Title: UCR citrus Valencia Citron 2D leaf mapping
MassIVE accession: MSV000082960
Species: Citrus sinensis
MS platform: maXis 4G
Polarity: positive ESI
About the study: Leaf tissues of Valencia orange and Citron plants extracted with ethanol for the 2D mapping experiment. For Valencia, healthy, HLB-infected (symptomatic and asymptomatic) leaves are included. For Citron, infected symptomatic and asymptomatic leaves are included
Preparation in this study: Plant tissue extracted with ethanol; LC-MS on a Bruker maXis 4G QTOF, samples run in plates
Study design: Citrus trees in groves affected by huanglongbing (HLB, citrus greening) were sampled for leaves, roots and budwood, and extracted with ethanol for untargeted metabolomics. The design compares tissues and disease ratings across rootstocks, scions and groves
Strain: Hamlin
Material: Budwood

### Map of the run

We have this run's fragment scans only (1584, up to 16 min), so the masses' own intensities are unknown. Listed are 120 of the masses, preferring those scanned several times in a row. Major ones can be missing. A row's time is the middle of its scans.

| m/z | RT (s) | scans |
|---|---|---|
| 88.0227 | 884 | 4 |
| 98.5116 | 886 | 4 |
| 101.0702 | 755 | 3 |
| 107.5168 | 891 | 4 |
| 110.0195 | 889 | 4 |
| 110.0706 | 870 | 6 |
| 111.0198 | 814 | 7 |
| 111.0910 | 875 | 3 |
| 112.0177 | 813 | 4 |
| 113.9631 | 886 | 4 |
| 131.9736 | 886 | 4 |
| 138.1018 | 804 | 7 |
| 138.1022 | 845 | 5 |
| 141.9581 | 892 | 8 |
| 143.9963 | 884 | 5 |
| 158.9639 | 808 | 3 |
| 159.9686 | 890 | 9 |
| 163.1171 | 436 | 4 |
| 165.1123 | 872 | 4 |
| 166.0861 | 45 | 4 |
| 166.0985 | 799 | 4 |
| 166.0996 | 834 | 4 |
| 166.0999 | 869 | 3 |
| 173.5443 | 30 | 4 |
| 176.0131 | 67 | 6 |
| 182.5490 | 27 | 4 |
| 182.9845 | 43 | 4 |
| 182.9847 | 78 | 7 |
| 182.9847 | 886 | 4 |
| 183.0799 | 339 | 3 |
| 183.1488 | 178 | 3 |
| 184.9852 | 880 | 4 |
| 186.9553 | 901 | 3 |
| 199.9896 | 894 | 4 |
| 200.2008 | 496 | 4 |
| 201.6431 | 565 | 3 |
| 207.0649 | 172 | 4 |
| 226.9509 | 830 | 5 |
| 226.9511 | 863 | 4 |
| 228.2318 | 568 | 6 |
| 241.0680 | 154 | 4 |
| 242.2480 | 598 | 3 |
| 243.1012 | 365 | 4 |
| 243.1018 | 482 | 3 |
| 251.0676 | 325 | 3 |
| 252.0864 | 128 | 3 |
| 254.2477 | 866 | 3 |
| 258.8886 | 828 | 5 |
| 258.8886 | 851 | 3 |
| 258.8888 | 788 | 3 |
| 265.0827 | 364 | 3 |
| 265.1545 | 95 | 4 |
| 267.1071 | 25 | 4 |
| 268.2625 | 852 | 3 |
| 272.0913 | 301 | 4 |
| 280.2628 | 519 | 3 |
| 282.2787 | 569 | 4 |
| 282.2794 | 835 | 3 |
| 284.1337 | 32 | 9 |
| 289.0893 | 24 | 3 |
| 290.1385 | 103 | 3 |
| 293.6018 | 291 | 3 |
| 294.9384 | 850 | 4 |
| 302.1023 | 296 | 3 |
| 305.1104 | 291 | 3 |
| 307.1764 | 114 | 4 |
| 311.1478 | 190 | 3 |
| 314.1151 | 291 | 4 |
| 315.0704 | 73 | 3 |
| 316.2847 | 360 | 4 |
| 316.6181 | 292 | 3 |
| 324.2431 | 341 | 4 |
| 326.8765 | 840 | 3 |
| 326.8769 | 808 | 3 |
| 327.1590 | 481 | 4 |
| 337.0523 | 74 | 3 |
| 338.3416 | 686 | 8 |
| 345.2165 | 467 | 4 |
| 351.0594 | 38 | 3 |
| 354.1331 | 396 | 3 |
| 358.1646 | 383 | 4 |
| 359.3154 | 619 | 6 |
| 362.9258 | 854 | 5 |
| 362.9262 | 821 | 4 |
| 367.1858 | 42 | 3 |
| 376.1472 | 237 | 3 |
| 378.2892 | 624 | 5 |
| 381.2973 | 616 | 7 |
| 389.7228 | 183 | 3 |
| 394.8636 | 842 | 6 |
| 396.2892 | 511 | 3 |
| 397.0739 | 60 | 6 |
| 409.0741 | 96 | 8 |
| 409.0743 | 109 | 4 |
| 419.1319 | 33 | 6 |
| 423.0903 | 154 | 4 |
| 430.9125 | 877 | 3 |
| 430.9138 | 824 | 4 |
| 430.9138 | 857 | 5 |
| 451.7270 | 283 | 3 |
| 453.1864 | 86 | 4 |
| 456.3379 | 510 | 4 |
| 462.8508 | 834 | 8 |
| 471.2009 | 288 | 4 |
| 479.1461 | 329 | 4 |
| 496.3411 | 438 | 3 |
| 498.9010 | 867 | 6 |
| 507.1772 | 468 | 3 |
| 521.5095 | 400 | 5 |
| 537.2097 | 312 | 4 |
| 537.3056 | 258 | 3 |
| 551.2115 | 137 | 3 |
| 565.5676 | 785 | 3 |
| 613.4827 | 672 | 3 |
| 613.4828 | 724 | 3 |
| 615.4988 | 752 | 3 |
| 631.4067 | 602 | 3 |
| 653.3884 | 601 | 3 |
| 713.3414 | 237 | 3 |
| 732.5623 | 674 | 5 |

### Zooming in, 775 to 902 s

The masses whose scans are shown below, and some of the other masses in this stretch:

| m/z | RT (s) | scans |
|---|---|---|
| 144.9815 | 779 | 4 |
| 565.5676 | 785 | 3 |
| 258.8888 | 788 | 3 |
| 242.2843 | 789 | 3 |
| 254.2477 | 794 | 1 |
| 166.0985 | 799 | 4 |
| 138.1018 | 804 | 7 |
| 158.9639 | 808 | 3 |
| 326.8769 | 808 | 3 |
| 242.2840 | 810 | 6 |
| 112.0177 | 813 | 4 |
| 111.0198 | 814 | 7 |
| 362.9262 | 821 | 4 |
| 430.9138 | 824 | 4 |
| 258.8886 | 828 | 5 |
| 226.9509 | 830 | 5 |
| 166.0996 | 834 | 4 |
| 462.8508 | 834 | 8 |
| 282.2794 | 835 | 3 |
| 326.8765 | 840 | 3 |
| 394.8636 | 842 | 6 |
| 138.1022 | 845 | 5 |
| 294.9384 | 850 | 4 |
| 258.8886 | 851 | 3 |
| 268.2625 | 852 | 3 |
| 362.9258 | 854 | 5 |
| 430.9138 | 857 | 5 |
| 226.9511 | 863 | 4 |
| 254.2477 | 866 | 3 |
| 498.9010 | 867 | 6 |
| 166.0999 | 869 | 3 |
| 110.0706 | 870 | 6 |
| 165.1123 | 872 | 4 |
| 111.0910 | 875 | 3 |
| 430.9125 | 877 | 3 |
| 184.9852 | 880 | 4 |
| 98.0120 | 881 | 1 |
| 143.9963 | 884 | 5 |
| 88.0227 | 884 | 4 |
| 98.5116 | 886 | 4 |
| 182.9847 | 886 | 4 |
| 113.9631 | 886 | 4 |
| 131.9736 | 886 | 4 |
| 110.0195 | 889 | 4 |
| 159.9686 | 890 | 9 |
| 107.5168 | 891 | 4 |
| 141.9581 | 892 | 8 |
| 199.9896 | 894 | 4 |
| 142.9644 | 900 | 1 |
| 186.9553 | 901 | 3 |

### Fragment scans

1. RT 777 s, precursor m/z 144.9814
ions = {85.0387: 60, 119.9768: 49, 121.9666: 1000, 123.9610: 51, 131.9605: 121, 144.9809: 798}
Reads as inorganic or metal-containing ion. Estimated probability 0.80.

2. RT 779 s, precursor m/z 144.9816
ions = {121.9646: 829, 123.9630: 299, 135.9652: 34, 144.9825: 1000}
Reads as inorganic or metal-containing ion. Estimated probability 0.80.

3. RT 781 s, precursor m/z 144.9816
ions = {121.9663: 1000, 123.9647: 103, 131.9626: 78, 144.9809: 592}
Reads as inorganic or metal-containing ion. Estimated probability 0.80.

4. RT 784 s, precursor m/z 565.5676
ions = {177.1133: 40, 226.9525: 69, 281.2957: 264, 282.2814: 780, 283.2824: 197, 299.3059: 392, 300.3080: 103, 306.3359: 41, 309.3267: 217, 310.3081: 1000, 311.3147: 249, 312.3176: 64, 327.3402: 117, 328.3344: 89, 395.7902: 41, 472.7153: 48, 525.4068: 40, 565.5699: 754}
[M+H]+ of C36H72N2O2; probably N-[2-(hexadecanoylamino)ethyl]octadecanamide, CCCCCCCCCCCCCCCCCC(=O)NCCNC(=O)CCCCCCCCCCCCCCC or a near isomer. Estimated probability 0.71.
Peak formulas, by exact mass: m/z 281.2957 C18H37N2+; m/z 299.3059 C18H39N2O+; m/z 309.3267 C20H41N2+; m/z 310.3081 C20H40NO+; m/z 565.5699 C36H73N2O2+ precursor

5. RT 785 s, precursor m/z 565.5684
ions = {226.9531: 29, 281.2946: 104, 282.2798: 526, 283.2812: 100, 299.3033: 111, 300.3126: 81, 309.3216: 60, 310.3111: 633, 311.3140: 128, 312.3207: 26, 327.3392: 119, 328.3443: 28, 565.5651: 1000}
[M+H]+ of C36H72N2O2; probably N-[2-(hexadecanoylamino)ethyl]octadecanamide, CCCCCCCCCCCCCCCCCC(=O)NCCNC(=O)CCCCCCCCCCCCCCC or a near isomer. Estimated probability 0.71.
Peak formulas, by exact mass: m/z 281.2946 C18H37N2+; m/z 282.2798 C18H36NO+; m/z 299.3033 C18H39N2O+; m/z 310.3111 C20H40NO+; m/z 327.3392 C20H43N2O+; m/z 565.5651 C36H73N2O2+ precursor

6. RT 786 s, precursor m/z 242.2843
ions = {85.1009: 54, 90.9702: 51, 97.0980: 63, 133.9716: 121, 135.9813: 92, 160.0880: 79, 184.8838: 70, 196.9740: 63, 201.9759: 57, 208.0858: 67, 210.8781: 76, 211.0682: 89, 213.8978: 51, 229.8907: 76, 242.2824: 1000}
Best ion formula, uncertain: C16H36N+.

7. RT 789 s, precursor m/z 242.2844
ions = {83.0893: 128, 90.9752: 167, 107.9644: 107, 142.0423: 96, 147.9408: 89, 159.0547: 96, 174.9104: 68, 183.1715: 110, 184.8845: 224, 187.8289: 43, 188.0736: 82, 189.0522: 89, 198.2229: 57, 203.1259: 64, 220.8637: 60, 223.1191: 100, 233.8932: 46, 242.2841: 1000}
Best ion formula, uncertain: C16H36N+.

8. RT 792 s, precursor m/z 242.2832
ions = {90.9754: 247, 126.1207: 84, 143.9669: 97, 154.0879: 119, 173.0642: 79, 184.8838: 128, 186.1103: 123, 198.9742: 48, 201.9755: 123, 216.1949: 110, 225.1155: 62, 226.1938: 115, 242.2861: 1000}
Ion formula C16H36N+; adduct and structure open. A better scan would help confirm this.

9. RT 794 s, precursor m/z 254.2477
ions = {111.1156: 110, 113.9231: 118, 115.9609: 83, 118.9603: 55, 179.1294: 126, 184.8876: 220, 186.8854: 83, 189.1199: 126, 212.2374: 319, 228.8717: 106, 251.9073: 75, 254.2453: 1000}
Best ion formula, uncertain: C16H32NO+.

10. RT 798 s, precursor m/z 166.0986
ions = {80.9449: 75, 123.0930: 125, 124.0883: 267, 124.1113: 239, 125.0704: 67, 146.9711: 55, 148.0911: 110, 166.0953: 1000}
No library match. Formula: undetermined. Mass differences fit C2H2O to 124.0883, HNCO to 123.0930.

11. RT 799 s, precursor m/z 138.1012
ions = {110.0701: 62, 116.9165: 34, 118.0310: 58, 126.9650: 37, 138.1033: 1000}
Ion formula C7H12N3+; adduct and structure open. A better scan would help confirm this.

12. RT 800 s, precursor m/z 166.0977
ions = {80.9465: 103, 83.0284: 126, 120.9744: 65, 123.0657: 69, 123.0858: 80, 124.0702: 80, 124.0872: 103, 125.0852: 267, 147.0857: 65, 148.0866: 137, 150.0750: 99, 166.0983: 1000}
Ion formula C8H12N3O+; adduct and structure open. A better scan would help confirm this.

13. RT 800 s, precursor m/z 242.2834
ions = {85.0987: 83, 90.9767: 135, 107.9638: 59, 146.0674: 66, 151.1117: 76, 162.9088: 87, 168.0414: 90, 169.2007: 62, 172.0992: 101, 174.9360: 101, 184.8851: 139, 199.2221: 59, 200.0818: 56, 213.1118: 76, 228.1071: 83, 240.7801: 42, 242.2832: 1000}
Best ion formula, uncertain: C16H36N+. A better scan would help confirm this.

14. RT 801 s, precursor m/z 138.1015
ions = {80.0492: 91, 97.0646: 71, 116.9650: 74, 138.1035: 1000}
Best ion formula, uncertain: C7H12N3+. A better scan would help confirm this. Estimated probability 0.78.
Peak formulas, by exact mass: m/z 80.0492 C5H6N+ (C2H6N2 lost); m/z 138.1035 C7H12N3+ precursor
Structure candidates for C7H11N3 [M+H]+, most likely first: 7-iminohepta-1,3,5-triene-3,4-diamine, C=CC(N)=C(N)C=CC=N 0.11; N'-pyridin-2-ylethane-1,2-diamine, NCCNc1ccccn1 0.03; 4,5,6,7-tetrahydro-1H-indazol-5-amine, NC1CCc2[nH]ncc2C1 0.03; N'-pyridin-3-ylethane-1,2-diamine, NCCNc1cccnc1 0.03; none of these 0.80

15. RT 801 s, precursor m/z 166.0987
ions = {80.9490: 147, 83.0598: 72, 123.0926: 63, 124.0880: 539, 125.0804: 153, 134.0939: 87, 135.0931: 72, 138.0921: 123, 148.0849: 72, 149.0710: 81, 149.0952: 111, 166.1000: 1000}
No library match. Candidate ion formulas, none certain: C8H12N3O+, score 0.41. Mass differences fit NH3 to 149.0710, C2H2O to 124.0880, HNCO to 123.0926. Low-mass fragments fit 138.0921 C8H12NO+, 123.0926 C7H11N2+.

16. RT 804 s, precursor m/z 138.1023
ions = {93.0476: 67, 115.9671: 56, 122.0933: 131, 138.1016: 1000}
C7H12N3+; most likely C7H11N3 as [M+H]+. No structure assigned.

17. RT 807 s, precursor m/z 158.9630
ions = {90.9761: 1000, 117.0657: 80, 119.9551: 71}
Reads as salt cluster ion. A better scan would help confirm this. Estimated probability 0.94.

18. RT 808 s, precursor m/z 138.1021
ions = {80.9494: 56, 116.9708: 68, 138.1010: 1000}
Best ion formula, uncertain: C7H12N3+. A better scan would help confirm this.

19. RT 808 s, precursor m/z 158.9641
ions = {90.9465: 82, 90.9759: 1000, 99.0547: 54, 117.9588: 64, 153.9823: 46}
Reads as salt cluster ion. Estimated probability 0.80.

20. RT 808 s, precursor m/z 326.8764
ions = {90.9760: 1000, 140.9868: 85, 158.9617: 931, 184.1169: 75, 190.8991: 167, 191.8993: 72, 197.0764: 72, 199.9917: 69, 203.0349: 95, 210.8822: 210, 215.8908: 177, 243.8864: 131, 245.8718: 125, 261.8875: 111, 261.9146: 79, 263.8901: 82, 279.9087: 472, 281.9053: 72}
Reads as inorganic or metal-containing ion. A better scan would help confirm this. Estimated probability 0.77.

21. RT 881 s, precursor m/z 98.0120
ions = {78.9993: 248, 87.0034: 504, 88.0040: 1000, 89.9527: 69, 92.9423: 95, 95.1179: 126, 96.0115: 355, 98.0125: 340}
Best ion formula, uncertain: C2H3F2O2+. What was isolated is the M+1 isotope of that ion.

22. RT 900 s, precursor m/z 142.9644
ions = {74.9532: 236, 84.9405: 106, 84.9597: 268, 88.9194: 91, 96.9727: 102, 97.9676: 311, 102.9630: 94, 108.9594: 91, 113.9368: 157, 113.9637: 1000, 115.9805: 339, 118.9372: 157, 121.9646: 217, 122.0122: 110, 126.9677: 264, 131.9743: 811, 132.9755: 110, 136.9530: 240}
Reads as inorganic or metal-containing ion. Estimated probability 0.80.

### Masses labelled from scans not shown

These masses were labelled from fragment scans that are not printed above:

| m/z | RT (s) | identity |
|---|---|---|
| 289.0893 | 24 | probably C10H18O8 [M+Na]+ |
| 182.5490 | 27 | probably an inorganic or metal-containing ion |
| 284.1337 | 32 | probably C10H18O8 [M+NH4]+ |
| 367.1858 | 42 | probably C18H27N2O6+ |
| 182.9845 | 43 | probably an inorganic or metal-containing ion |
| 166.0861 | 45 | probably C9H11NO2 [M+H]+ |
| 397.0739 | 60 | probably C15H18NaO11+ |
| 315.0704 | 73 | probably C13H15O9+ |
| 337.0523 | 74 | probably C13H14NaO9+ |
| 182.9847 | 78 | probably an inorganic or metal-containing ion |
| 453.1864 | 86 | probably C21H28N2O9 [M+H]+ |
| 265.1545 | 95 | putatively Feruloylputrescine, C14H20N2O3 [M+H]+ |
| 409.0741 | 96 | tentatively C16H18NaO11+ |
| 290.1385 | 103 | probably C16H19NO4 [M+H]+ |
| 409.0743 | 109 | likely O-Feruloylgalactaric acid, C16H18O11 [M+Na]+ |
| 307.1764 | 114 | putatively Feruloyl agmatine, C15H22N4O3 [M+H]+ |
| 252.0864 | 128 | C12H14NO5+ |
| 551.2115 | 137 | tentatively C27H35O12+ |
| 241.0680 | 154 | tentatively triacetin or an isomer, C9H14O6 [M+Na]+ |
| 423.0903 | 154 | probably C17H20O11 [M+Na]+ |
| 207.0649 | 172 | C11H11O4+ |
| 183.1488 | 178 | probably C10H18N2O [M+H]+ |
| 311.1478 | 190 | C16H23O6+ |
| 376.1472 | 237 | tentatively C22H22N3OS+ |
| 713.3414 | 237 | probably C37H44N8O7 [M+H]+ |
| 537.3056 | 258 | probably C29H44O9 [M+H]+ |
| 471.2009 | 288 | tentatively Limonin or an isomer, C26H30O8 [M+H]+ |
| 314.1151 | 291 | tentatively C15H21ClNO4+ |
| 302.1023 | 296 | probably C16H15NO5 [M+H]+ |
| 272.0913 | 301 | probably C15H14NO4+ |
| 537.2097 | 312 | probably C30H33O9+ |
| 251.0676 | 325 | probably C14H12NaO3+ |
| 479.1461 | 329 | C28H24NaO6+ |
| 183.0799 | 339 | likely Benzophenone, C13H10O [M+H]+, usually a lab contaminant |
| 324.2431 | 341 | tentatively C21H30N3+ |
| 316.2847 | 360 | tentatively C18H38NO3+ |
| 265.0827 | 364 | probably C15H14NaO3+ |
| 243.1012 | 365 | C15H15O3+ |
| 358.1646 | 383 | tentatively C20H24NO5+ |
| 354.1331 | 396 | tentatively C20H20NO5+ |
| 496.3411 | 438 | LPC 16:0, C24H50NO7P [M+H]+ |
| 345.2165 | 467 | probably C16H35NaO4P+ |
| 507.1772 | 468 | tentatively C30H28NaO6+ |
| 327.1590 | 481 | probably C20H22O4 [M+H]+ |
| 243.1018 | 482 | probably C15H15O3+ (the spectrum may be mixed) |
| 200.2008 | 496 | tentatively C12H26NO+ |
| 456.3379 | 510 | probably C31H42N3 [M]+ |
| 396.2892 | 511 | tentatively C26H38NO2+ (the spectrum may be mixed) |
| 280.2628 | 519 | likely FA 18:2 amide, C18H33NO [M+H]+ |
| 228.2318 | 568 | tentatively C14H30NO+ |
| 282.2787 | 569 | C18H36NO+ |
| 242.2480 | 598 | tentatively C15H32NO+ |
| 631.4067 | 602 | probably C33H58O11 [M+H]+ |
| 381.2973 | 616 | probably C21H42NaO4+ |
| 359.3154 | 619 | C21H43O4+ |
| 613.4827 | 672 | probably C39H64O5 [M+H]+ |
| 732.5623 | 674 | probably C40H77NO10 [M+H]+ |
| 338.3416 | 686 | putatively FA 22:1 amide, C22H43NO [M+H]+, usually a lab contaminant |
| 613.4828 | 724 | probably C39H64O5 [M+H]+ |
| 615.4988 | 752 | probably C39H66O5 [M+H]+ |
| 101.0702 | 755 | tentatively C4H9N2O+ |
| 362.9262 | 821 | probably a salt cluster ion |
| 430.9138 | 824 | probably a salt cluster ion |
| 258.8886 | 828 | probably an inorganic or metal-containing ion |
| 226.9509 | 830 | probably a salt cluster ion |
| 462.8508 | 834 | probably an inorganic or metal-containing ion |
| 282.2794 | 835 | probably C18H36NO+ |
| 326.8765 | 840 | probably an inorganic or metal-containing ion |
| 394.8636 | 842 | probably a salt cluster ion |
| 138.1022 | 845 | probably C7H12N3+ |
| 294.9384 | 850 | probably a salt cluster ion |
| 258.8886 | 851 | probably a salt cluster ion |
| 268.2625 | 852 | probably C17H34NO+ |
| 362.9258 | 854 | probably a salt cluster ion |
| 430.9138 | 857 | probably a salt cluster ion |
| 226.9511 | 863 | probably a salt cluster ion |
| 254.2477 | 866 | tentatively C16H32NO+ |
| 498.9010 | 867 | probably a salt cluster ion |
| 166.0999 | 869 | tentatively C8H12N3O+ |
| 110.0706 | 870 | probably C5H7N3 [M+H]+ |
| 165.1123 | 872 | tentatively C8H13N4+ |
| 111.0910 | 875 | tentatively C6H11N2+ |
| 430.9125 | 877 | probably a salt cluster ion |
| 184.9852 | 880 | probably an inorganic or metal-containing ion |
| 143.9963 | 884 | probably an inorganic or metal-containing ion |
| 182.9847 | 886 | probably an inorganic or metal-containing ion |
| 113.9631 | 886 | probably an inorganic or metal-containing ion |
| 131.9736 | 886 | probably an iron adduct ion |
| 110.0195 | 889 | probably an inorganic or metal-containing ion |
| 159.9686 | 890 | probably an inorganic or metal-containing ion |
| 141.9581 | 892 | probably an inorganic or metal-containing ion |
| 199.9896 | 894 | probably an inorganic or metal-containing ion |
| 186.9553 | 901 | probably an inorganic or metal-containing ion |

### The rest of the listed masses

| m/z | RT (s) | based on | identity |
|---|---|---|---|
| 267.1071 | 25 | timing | probably [M+H]+ of the molecule that gives 289.0893 (C10H18O8) |
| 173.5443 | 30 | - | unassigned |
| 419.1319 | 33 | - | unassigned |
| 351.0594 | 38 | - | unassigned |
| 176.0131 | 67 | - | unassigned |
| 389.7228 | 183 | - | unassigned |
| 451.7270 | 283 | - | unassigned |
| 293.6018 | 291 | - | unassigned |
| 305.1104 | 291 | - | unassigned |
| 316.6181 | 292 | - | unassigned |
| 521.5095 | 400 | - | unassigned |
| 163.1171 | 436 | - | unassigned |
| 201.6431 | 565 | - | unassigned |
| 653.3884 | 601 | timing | probably [M+Na]+ of the molecule that gives 631.4067 (C33H58O11) |
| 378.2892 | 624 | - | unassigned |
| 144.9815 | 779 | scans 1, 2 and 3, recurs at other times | probably an inorganic or metal-containing ion (perhaps background, or a peak's tail) |
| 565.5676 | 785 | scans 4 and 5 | likely N-[2-(hexadecanoylamino)ethyl]octadecanamide or an isomer, C36H72N2O2 [M+H]+, usually a lab contaminant |
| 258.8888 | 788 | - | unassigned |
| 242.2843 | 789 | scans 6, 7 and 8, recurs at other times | tentatively C16H36N+ (perhaps background, or a peak's tail) |
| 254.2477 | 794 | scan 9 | tentatively C16H32NO+ |
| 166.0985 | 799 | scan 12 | probably C8H12N3O+ |
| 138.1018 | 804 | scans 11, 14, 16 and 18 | probably C7H11N3 [M+H]+ |
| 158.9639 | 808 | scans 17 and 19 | probably a salt cluster ion |
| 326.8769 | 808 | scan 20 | probably an inorganic or metal-containing ion |
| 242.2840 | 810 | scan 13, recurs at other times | tentatively C16H36N+ (perhaps background, or a peak's tail) |
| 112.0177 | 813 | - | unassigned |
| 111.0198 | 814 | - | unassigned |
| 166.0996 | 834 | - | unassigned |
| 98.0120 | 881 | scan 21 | perhaps an isotope peak of C2H3F2O2+ |
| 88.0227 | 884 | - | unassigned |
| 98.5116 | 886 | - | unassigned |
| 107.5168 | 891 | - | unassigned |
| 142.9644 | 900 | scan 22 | probably an inorganic or metal-containing ion |

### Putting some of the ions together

- At 24 s, 2 masses probably come from one molecule, C10H18O8: 289.0893 [M+Na]+ and 267.1071 [M+H]+.
- At 602 s, 2 masses probably come from one molecule, C33H58O11: 631.4067 [M+H]+ and 653.3884 [M+Na]+.